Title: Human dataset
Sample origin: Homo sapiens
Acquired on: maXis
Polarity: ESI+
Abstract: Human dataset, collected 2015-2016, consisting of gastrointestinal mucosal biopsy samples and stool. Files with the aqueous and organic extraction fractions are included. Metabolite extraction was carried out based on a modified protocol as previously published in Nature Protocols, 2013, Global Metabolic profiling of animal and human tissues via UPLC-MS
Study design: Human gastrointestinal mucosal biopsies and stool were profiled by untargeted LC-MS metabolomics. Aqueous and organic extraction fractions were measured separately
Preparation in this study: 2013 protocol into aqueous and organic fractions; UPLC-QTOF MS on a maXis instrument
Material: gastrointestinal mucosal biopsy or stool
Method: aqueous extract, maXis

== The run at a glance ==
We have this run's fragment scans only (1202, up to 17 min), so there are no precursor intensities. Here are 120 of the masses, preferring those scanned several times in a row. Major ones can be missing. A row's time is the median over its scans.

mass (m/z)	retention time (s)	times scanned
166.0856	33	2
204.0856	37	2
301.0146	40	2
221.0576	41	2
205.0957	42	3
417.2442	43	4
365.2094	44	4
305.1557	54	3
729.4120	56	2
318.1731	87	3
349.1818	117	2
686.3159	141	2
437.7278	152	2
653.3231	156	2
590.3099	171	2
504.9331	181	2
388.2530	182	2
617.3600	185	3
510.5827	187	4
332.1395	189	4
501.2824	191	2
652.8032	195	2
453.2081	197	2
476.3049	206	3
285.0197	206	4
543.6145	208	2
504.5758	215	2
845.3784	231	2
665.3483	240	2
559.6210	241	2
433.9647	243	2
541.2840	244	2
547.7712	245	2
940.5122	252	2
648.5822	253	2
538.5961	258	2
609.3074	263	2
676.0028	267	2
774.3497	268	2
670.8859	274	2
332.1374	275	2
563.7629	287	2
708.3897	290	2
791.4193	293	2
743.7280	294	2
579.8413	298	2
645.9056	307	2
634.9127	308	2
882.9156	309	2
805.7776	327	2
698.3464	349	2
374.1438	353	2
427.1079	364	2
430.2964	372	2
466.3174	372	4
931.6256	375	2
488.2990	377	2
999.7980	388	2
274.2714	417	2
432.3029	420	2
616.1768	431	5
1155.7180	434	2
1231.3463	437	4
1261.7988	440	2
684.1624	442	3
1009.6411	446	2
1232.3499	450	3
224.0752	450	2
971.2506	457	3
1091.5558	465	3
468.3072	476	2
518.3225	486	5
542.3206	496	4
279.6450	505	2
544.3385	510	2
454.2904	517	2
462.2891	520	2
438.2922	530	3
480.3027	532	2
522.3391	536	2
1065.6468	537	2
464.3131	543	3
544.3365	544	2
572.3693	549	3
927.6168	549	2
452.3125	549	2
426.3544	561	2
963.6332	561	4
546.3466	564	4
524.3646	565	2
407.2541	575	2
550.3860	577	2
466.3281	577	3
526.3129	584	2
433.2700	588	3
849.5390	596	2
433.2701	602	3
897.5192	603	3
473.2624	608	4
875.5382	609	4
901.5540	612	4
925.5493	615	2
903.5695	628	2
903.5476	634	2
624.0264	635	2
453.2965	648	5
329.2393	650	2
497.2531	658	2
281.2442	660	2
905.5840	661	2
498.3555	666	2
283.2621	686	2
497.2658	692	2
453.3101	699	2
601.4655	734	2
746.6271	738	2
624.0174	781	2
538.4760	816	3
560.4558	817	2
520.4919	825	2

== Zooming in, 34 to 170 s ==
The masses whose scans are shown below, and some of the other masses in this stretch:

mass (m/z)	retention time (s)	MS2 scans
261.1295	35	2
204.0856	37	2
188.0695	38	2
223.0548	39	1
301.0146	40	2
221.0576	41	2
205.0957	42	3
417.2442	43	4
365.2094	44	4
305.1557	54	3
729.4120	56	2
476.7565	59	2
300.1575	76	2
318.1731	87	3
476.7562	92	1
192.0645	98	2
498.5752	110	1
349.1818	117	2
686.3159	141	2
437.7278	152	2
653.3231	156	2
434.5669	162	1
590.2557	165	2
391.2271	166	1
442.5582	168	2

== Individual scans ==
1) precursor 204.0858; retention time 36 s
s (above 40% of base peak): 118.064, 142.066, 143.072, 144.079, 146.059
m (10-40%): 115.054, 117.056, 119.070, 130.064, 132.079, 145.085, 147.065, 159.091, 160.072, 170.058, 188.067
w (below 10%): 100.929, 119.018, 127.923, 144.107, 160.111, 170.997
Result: Best ion formula, uncertain: C8H14NO5+. The call may need more than this one scan.

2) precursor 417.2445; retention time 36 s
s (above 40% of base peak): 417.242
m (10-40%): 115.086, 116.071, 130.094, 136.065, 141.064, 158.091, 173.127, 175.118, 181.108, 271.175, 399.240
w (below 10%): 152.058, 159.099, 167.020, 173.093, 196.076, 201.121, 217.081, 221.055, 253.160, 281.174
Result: Ion C17H33N6O6+, likely [M+H]+ of C17H32N6O6; structure open. Confidence 0.91. Likely class: Polypeptides. A better scan would help confirm this.
Peak formulas, by exact mass: 115.086 C5H11N2O+ | 158.091 C6H12N3O2+ | 167.020 C5H3N4O3+ | 173.127 C8H17N2O2+ | 175.118 C6H15N4O2+ | 181.108 C8H13N4O+ | 196.076 C13H10NO+ | 253.160 C7H21N6O4+ | 271.175 C12H23N4O3+ | 417.242 precursor

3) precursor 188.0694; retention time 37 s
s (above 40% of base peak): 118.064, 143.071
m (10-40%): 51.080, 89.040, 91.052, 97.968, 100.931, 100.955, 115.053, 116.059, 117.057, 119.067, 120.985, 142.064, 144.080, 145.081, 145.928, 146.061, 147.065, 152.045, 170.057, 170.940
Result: Composition C11H10NO2+; not identified further. Confidence 0.99.
Peak formulas, by exact mass: 91.052 C7H7+ (C4H3NO2 lost) | 115.053 C9H7+ (C2H3NO2 lost) | 118.064 C8H8N+ (C3H2O2 lost) | 142.064 C10H8N+ (CH2O2 lost) | 144.080 C10H10N+ (CO2 lost) | 146.061 C9H8NO+ (C2H2O lost)

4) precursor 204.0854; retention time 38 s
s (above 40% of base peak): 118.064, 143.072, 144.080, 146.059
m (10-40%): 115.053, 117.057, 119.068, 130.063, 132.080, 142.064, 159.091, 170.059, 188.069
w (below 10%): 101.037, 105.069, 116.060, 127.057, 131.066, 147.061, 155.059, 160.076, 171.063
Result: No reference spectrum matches. No confident formula. Low-mass fragments fit 144.080 C10H10N+, 118.064 C8H8N+.

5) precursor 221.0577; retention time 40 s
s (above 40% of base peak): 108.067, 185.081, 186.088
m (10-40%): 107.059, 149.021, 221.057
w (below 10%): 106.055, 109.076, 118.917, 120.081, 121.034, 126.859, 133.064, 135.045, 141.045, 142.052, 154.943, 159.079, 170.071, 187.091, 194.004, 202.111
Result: Ion C10H10ClN4+, likely [M+H]+ of C10H9ClN4; structure open. Confidence 0.77.
Peak formulas, by exact mass: 107.059 C6H7N2+ | 109.076 C6H9N2+ | 170.071 C10H8N3+ (H2ClN lost) | 185.081 C10H9N4+ (HCl lost) | 221.057 precursor
Possible structures for C10H9ClN4 [M+H]+ (probability): 4-N-(6-chloropyridazin-3-yl)benzene-1,4-diamine, Nc1ccc(Nc2ccc(Cl)nn2)cc1 0.22 | not listed 0.78

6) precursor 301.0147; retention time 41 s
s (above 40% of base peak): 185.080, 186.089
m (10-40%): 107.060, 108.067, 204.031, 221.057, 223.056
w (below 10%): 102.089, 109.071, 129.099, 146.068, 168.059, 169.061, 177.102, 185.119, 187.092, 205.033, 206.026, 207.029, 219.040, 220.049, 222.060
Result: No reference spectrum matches. Tentative formulas, best first: C10H10ClN4O3S+ 0.20. Neutral losses: SO3 to 221.057.

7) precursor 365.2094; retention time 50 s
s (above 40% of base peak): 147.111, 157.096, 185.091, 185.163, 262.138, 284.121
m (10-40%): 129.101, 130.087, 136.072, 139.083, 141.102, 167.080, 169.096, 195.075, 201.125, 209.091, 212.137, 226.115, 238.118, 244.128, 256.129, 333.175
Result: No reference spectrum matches. No confident formula. Low-mass fragments fit 147.111 C6H15N2O2+, 130.087 C6H12NO2+.

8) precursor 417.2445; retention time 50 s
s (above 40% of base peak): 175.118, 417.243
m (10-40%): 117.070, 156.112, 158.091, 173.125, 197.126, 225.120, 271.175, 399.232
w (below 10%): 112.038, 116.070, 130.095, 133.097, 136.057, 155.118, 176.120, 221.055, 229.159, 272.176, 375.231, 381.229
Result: Ion C17H33N6O6+, likely [M+H]+ of C17H32N6O6; structure open. Confidence 0.92. Likely class: Polypeptides. A better scan would help confirm this.
Peak formulas, by exact mass: 112.038 C5H6NO2+ | 116.070 C5H10NO2+ | 117.070 C9H9+ | 133.097 C5H13N2O2+ | 155.118 C8H15N2O+ | 156.112 C7H14N3O+ | 158.091 C6H12N3O2+ | 175.118 C6H15N4O2+ | 197.126 C10H17N2O2+ | 271.175 C12H23N4O3+ | 375.231 C15H31N6O5+ (C2H2O lost) | 399.232 C17H31N6O5+ (H2O lost) | 417.243 precursor

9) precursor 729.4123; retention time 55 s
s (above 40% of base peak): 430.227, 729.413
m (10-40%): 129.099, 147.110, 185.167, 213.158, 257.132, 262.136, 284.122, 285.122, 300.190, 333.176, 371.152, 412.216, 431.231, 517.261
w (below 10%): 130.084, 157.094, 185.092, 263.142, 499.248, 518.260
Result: Ion C32H57N8O11+, likely [M+H]+ of C32H56N8O11; structure open. Confidence 0.75.
Peak formulas, by exact mass: 185.092 C8H13N2O3+ | 263.142 C19H19O+ | 285.122 C16H17N2O3+ | 729.413 precursor

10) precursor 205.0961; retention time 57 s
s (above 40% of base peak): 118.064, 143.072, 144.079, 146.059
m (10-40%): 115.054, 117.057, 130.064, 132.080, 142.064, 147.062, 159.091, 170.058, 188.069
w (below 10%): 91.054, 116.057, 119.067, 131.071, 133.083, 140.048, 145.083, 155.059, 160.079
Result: Tryptophan, C11H12N2O2, [M+H]+, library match (level 2). SMILES c1(CC(N)C(=O)O)c[nH]c2ccccc12. Compound class: Organoheterocyclic compounds / Indoles and derivatives.
Peak formulas, by exact mass: 91.054 C7H7+ | 115.054 C9H7+ (C2H6N2O2 lost) | 118.064 C8H8N+ (*c1c[nH]c2ccccc12) | 130.064 C9H8N+ indolylmethyl (quinolinium) | 132.080 C9H10N+ (*Cc1c[nH]c2ccccc12) | 142.064 C10H8N+ (CH5NO2 lost) | 144.079 C10H10N+ (CH3NO2 lost) | 146.059 C9H8NO+ (C2H5NO lost) | 159.091 C10H11N2+ tryptophan immonium | 170.058 C11H8NO+ (H2O + NH3 lost) | 188.069 C11H10NO2+ (NH3 lost)

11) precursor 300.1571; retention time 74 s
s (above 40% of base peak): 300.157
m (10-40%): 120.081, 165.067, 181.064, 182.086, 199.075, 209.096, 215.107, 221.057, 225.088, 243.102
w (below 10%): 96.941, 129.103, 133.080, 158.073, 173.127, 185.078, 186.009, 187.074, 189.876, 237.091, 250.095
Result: Best ion formula, uncertain: C18H22NO3+.

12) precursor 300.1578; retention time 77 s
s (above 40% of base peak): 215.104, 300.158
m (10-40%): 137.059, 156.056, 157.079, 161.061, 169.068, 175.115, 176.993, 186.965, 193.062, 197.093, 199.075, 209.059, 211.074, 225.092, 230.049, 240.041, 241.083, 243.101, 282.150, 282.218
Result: Composition C18H22NO3+; not identified further.

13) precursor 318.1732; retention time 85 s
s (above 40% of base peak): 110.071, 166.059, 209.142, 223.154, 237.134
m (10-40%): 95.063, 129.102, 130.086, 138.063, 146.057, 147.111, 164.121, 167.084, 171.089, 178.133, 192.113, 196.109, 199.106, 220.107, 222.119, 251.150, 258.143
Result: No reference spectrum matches. No confident formula. Low-mass fragments fit 147.111 C6H15N2O2+.

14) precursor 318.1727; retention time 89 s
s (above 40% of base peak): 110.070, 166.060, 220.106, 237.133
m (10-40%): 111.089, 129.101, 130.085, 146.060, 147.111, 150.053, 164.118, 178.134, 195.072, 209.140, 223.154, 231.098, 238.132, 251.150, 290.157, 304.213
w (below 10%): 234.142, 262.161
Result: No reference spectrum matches. No confident formula. Low-mass fragments fit 147.111 C6H15N2O2+.

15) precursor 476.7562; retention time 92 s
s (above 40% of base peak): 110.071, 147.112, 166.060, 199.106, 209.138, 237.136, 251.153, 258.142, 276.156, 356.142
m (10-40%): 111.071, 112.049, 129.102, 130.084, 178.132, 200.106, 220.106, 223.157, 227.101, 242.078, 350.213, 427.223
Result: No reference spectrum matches. No confident formula. Low-mass fragments fit 112.049 C4H6N3O+.

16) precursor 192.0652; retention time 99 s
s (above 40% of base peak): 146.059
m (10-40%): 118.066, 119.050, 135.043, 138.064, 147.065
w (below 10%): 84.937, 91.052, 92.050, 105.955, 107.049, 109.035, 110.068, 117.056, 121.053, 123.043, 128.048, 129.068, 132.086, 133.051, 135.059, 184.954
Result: Tentatively 5-hydroxyindole-3-acetic acid, O=C(O)Cc1c[nH]c2ccc(O)cc12 (C10H9NO3, [M+H]+). Confidence 0.60. Likely class: Indoles and derivatives.
Peak formulas, by exact mass: 91.052 C7H7+ | 92.050 C6H6N+ | 107.049 C7H7O+ (C3H3NO2 lost) | 118.066 C8H8N+ (C2H2O3 lost) | 123.043 C7H7O2+ (C3H3NO lost) | 128.048 C9H6N+ (CH2O2 + H2O lost) | 135.043 C8H7O2+ (C2H3NO lost) | 146.059 C9H8NO+ (CH2O2 lost)
Possible structures for C10H9NO3 [M+H]+ (probability): 5-hydroxyindole-3-acetic acid, O=C(O)Cc1c[nH]c2ccc(O)cc12 0.60 | not listed 0.40

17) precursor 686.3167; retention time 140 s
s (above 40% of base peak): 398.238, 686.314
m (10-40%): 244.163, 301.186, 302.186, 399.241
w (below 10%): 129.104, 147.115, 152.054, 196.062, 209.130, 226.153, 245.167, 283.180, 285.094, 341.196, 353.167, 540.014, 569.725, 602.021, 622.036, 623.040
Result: Ion C29H48N7O10S+, likely [M+H]+ of C29H47N7O10S; structure open. A better scan would help confirm this. Confidence 0.87.
Peak formulas, by exact mass: 147.115 C11H15+ | 152.054 C4H10NO5+ | 226.153 C11H20N3O2+ | 244.163 C11H22N3O3+ | 301.186 C13H25N4O4+ | 686.314 precursor
Possible structures for C29H47N7O10S [M+H]+ (probability): CSCCC(NC(C)=O)C(=O)NC(CC(=O)O)C(=O)N1CCCC1C(=O)NCC(=O)N1CCCC1C(=O)NC(CCCCN)C(=O)O (in silico) 0.17 | not listed 0.83

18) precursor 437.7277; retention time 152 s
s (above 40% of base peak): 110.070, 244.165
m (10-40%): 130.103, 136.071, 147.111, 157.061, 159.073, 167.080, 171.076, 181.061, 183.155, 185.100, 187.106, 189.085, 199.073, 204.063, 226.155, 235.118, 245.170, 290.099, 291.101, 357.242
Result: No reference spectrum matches. No confident formula. Low-mass fragments fit 147.111 C6H15N2O2+.

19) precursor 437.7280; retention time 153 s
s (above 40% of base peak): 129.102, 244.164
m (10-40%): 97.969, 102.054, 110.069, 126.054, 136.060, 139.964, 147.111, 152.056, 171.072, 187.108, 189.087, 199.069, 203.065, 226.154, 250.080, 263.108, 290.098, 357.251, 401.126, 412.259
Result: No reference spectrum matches. No confident formula. Low-mass fragments fit 147.111 C6H15N2O2+, 102.054 C4H8NO2+.

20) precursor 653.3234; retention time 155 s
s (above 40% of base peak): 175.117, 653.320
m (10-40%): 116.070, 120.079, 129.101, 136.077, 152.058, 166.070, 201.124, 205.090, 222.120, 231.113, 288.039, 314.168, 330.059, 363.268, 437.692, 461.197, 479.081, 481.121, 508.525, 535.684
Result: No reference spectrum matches. No confident formula. Low-mass fragments fit 116.070 C5H10NO2+.

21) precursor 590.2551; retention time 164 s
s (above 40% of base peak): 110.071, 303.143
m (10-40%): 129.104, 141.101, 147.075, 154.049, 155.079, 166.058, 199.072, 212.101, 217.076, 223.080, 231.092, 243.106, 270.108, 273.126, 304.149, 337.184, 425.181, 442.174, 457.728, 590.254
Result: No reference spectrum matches. No confident formula. Low-mass fragments fit 147.075 C5H11N2O3+.

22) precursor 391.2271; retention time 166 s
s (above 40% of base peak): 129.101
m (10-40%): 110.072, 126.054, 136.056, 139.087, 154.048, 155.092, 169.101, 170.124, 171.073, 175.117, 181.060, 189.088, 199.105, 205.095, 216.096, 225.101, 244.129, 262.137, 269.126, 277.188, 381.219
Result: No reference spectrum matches. No confident formula. Low-mass fragments fit 169.101 C13H13+.

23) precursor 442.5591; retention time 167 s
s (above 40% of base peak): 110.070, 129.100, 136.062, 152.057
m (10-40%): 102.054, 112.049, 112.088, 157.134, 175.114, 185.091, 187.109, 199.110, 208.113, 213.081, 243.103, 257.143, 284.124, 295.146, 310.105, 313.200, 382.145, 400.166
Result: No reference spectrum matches. No confident formula. Low-mass fragments fit 157.134 C8H17N2O+, 102.054 C4H8NO2+.

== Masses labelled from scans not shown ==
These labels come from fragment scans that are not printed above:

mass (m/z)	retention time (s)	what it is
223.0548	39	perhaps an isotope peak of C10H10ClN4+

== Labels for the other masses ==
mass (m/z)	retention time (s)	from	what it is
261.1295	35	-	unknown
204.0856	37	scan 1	tentatively C8H14NO5+
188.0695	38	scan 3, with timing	probably [M+H-NH3]+ of the molecule that gives 205.0957 (putatively Tryptophan)
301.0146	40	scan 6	unknown
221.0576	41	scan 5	probably C10H9ClN4 [M+H]+
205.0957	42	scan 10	putatively Tryptophan, C11H12N2O2 [M+H]+
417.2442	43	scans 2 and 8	probably C17H32N6O6 [M+H]+
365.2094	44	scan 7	unknown
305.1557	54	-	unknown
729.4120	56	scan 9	probably C32H56N8O11 [M+H]+
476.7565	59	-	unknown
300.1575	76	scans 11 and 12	tentatively C18H22NO3+
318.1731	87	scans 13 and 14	unknown
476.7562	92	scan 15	unknown
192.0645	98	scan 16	tentatively 5-hydroxyindole-3-acetic acid, C10H9NO3 [M+H]+
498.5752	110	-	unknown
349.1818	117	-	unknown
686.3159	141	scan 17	probably C29H47N7O10S [M+H]+
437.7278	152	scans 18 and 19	unknown
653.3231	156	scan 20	unknown
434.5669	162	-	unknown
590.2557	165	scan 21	unknown
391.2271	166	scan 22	unknown
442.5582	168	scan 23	unknown

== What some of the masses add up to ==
- At 42 s, 2 masses probably come from one molecule, putatively Tryptophan (C11H12N2O2): 205.0957 [M+H]+ and 188.0695 [M+H-NH3]+.